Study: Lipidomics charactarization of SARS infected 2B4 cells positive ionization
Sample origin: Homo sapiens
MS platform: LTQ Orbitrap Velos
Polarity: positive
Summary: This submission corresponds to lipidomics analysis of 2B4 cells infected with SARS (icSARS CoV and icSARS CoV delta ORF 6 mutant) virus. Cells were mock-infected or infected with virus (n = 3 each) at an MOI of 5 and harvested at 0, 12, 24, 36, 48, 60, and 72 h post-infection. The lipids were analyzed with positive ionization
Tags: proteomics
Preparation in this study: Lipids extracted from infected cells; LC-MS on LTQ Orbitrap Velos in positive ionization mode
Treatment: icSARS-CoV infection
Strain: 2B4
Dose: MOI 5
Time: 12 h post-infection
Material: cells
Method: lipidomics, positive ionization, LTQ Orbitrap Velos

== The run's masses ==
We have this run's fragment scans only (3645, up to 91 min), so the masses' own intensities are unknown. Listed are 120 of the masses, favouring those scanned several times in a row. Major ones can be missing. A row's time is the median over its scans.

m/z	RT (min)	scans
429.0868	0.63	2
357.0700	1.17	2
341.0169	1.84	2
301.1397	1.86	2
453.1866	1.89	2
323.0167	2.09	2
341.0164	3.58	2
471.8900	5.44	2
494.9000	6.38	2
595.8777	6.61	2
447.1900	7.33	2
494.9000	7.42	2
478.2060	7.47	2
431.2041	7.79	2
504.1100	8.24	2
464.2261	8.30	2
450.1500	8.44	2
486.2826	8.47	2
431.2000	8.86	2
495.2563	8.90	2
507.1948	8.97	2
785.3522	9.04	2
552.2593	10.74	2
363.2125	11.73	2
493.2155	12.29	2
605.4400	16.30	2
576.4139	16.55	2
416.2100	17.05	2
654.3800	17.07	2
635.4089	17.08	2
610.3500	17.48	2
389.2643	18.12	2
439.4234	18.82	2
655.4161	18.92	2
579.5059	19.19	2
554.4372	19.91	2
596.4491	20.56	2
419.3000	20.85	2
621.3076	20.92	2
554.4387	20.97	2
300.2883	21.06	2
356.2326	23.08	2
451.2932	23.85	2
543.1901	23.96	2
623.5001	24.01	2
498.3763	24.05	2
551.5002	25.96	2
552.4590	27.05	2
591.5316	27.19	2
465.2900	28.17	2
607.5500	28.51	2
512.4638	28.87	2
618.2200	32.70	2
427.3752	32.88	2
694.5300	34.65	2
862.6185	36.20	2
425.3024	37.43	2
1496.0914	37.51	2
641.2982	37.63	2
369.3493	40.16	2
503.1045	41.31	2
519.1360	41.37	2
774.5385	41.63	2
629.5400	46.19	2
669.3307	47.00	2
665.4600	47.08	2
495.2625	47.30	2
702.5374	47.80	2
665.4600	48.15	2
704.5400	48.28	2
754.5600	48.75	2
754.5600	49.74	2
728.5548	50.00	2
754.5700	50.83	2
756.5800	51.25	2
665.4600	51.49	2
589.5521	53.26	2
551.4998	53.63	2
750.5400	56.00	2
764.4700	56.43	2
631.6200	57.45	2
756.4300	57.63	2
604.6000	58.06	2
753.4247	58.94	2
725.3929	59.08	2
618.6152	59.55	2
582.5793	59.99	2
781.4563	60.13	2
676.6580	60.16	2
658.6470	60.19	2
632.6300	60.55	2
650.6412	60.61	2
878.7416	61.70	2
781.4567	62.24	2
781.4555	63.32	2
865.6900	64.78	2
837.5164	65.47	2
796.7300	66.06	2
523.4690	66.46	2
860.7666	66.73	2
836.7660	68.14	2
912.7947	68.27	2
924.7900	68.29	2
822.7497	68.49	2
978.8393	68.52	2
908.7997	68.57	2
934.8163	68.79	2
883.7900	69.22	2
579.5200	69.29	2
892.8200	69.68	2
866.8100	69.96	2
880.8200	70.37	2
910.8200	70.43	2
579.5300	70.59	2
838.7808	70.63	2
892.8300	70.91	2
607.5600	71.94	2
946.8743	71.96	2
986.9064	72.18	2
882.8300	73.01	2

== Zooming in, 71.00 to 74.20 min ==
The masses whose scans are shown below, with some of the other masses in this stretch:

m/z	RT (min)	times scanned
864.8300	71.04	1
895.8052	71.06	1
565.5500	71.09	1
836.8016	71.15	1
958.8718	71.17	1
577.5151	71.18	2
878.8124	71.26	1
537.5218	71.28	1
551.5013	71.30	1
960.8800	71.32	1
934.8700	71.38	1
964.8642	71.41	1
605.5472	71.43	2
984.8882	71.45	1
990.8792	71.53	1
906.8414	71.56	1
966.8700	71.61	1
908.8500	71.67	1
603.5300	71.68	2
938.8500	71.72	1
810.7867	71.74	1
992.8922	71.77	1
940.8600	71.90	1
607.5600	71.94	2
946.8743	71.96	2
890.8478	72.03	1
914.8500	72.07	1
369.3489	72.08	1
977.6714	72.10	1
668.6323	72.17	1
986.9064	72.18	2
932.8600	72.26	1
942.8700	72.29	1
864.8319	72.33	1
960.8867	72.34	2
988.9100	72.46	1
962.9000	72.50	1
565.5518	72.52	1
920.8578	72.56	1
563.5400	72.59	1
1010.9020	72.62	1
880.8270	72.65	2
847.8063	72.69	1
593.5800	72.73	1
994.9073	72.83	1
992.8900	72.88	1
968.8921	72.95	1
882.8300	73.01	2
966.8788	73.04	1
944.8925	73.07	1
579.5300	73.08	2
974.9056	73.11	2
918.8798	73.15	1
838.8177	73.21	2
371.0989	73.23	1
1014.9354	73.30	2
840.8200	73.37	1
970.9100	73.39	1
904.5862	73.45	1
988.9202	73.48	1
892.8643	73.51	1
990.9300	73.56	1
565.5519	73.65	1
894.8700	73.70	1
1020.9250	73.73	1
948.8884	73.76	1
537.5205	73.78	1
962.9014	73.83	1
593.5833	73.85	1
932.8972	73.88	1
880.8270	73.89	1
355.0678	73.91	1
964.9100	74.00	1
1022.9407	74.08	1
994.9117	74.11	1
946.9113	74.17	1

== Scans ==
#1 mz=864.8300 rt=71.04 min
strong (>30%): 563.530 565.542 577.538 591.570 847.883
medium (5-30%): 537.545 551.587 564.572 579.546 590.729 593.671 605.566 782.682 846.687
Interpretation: Tentative composition C55H110NO5+. Estimated probability 0.58.
Fragment ions: 591.570: C39H75O3+

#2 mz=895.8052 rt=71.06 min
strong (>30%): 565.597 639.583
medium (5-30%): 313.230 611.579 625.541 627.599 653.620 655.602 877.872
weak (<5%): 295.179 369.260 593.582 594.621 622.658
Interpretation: Ion formula C59H107O5+; adduct and structure open. This scan alone may not settle the call.

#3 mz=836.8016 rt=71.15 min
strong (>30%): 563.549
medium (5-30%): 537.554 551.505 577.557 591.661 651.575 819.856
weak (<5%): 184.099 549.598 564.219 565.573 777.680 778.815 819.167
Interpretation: Tentative composition C53H106NO5+. This scan alone may not settle the call.

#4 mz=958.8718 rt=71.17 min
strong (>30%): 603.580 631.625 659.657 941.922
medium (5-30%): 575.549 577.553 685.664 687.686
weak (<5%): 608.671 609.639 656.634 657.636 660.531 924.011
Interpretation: Ion formula C61H116NO6+; adduct and structure open. Estimated probability 0.95. Likely class: Glycerolipids. This scan alone may not settle the call.
Fragment ions: 577.553: C38H73O3+

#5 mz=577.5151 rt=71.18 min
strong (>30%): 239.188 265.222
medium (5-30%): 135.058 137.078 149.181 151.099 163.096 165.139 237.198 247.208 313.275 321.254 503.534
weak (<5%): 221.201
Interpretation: Ion formula C37H69O4+; adduct and structure open. This scan alone may not settle the call.

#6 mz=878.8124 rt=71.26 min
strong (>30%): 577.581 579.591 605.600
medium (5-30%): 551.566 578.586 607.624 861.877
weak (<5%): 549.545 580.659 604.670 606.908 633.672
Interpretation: Tentative composition C55H108NO6+.

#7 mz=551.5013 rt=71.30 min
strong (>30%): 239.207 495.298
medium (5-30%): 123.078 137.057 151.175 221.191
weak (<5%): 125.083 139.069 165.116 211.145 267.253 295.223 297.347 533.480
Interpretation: Tentative composition C35H67O4+. This scan alone may not settle the call.

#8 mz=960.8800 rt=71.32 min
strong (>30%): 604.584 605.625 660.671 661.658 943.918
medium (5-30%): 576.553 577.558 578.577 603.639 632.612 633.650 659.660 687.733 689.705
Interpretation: Tentative composition C61H116NO6+. What was isolated is the M+2 isotope of that ion.

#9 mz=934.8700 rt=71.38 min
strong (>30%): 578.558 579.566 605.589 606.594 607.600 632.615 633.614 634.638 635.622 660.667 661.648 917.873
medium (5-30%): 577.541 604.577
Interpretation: Tentative composition C59H116NO6+. This scan alone may not settle the call. Estimated probability 0.64.
Fragment ions: 607.600: C40H79O3+; 633.614: C42H81O3+; 661.648: C44H85O3+

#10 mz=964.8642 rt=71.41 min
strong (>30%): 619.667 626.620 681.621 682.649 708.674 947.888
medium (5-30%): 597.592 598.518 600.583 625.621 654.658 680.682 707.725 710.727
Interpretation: Tentative composition C63H114NO5+. Estimated probability 0.65.
Fragment ions: 597.592: C42H77O+; 598.518: C39H68NO3+; 600.583: C41H76O2+•; 626.620: C43H80NO+; 680.682: C48H88O+•; 682.649: C46H84NO2+; 707.725: C47H95O3+; 708.674: C49H88O2+•; 710.727: C50H94O+•

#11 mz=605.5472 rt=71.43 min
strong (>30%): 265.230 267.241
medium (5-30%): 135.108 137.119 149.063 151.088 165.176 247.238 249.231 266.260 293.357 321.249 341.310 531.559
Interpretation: Tentative composition C39H73O4+.

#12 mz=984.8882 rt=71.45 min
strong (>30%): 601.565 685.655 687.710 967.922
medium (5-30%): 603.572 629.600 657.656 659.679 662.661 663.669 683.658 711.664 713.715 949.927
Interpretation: Tentative composition C63H118NO6+.

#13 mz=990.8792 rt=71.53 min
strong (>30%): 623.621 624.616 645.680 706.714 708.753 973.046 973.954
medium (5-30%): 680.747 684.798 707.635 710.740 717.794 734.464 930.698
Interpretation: Tentative composition C65H116NO5+. This ion alone may not settle the call.

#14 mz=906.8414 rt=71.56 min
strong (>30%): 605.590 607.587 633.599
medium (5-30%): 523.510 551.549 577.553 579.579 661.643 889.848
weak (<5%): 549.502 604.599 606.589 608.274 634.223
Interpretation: Tentative composition C57H112NO6+.

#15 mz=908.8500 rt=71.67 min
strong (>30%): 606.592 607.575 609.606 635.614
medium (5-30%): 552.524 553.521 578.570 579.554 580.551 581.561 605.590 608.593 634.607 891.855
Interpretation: Tentative composition C57H112NO6+. What was isolated is the M+2 isotope of that ion.

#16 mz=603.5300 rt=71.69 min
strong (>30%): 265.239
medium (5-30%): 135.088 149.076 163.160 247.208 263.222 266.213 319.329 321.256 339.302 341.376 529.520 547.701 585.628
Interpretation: Ion formula C39H71O4+; adduct and structure open. This scan alone may not settle the call.

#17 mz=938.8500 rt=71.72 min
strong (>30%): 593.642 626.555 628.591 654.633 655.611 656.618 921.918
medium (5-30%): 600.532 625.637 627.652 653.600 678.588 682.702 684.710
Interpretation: Tentative composition C61H112NO5+.

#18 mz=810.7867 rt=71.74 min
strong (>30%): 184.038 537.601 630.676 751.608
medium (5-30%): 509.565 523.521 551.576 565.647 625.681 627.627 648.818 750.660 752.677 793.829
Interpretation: Tentative composition C51H104NO5+.

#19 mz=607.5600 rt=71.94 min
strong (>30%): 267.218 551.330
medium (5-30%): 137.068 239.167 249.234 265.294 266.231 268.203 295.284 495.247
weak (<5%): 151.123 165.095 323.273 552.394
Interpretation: Ion formula C39H75O4+; adduct and structure open. This scan alone may not settle the call.

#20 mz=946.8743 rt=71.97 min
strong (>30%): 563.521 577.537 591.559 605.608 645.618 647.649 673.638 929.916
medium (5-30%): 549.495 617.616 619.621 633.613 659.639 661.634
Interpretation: Tentative composition C60H116NO6+.

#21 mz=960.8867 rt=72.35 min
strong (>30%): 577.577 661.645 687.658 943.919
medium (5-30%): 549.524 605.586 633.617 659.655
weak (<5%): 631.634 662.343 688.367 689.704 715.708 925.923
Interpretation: Ion formula C61H118NO6+; adduct and structure open. Estimated probability 0.95. Likely class: Glycerolipids.
Fragment ions: 549.524: C36H69O3+; 605.586: C40H77O3+; 633.617: C42H81O3+; 661.645: C44H85O3+

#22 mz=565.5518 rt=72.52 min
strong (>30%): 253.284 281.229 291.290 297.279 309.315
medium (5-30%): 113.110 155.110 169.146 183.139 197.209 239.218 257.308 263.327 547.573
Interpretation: Tentative composition C37H73O3+. Much of the strong signal is not assigned to this ion.

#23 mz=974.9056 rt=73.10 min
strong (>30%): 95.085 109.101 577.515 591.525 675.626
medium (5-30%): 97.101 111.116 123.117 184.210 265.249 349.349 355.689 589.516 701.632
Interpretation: Tentative composition C62H120NO6+.
Fragment ions: 95.085: C7H11+; 97.101: C7H13+; 109.101: C8H13+; 111.116: C8H15+; 123.117: C9H15+; 577.515: C37H69O4+; 589.516: C38H69O4+; 675.626: C44H83O4+

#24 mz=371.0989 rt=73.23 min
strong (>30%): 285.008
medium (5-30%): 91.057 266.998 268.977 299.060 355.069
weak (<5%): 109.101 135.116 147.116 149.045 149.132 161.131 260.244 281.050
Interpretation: Reads as siloxane background ion. Estimated probability 0.95.

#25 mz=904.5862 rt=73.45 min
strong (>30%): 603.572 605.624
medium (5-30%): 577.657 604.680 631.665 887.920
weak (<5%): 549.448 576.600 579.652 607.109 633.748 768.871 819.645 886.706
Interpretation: Tentative composition C47H87NO13P+.

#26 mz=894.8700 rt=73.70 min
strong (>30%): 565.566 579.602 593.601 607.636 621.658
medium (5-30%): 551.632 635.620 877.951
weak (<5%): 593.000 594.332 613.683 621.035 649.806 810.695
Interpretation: Tentative composition C57H114NO5+. What was isolated is the M+2 isotope of that ion.

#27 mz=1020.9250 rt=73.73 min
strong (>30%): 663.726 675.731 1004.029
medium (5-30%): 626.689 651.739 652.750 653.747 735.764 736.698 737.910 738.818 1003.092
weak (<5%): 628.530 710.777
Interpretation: Tentative composition C67H122NO5+. This ion alone may not settle the call.

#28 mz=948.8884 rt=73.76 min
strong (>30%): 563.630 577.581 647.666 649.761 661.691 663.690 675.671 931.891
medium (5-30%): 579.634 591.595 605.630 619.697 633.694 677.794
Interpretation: Tentative composition C60H118NO6+.

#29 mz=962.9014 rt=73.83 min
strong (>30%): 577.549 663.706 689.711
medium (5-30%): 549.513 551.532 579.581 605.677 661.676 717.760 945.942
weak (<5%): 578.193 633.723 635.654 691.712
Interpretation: Tentative composition C61H120NO6+. This scan alone may not settle the call.

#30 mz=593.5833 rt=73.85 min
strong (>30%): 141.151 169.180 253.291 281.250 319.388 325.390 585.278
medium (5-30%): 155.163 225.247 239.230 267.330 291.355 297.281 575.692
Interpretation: Tentative composition C39H77O3+. This scan alone may not settle the call. Much of the strong signal is not assigned to this ion.

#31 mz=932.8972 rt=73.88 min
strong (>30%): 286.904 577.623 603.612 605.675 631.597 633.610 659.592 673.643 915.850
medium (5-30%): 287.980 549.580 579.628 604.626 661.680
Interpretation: Tentative composition C60H118NO5+. This scan alone may not settle the call.

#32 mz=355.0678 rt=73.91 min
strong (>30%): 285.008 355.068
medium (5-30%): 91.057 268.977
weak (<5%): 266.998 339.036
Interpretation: Reads as siloxane background ion. Estimated probability 0.95.

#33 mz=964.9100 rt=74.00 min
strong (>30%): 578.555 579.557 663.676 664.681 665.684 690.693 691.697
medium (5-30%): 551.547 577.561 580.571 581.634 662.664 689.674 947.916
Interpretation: Tentative composition C61H120NO6+. What was isolated is the M+2 isotope of that ion.

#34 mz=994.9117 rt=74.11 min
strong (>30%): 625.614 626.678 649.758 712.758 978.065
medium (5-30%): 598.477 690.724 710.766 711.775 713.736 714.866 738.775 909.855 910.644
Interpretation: Tentative composition C63H121NNaO5+. This ion alone may not settle the call.

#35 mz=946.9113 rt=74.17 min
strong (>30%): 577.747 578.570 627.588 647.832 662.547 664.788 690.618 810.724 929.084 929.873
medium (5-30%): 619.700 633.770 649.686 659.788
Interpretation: Tentative composition C61H120NO5+.

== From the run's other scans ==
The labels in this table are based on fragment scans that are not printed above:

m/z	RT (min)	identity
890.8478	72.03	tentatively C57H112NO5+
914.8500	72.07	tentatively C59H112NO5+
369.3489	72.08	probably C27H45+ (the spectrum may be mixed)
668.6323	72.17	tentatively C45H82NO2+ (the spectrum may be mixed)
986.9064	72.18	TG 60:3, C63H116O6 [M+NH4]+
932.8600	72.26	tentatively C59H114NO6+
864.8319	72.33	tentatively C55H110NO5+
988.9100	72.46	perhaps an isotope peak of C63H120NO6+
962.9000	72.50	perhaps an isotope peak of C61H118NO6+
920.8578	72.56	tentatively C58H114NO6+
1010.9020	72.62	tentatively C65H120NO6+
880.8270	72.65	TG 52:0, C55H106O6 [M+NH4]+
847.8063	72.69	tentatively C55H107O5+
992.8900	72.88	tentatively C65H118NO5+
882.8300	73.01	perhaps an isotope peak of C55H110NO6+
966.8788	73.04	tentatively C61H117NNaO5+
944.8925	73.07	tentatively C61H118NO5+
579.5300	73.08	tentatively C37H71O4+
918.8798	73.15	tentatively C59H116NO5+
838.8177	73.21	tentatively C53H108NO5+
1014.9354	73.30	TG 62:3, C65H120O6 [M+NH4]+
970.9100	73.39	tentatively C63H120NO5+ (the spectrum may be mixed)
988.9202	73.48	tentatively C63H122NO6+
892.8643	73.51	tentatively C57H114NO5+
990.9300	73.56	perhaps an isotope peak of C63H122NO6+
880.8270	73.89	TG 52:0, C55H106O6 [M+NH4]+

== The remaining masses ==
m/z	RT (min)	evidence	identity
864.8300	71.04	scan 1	tentatively C55H110NO5+
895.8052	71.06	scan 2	probably C59H107O5+
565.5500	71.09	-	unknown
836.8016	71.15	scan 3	tentatively C53H106NO5+
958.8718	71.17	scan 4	probably C61H116NO6+
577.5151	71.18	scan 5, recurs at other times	probably C37H69O4+ (perhaps background, or a peak's tail)
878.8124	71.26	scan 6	tentatively C55H108NO6+
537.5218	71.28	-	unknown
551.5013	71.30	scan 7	tentatively C35H67O4+
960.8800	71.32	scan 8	perhaps an isotope peak of C61H116NO6+
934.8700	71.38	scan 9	tentatively C59H116NO6+
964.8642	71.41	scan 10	tentatively C63H114NO5+
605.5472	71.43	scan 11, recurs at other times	tentatively C39H73O4+ (perhaps background, or a peak's tail)
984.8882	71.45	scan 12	tentatively C63H118NO6+
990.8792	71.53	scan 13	tentatively C65H116NO5+
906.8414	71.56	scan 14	tentatively C57H112NO6+
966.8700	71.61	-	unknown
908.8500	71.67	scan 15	perhaps an isotope peak of C57H112NO6+
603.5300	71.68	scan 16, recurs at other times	probably C39H71O4+ (perhaps background, or a peak's tail)
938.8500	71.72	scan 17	tentatively C61H112NO5+
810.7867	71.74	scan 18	tentatively C51H104NO5+
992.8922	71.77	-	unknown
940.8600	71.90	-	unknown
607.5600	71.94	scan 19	probably C39H75O4+
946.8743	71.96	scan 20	tentatively C60H116NO6+
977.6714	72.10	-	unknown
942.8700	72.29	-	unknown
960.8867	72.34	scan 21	C61H118NO6+
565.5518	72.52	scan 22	tentatively C37H73O3+ (the spectrum may be mixed)
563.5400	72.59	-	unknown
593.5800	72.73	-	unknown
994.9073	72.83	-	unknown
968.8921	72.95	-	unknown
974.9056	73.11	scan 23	tentatively C62H120NO6+
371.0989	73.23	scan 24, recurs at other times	probably a siloxane background ion (perhaps background, or a peak's tail)
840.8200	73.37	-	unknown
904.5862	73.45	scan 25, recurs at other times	tentatively C47H87NO13P+ (perhaps background, or a peak's tail)
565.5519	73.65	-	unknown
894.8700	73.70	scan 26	perhaps an isotope peak of C57H114NO5+
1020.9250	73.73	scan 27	tentatively C67H122NO5+
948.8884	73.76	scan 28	tentatively C60H118NO6+
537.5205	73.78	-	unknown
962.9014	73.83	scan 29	tentatively C61H120NO6+
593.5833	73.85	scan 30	tentatively C39H77O3+ (the spectrum may be mixed)
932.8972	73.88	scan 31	tentatively C60H118NO5+
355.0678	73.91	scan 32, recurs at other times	probably a siloxane background ion (perhaps background, or a peak's tail)
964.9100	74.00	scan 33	perhaps an isotope peak of C61H120NO6+
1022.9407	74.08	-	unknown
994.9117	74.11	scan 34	tentatively C63H121NNaO5+
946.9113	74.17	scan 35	tentatively C61H120NO5+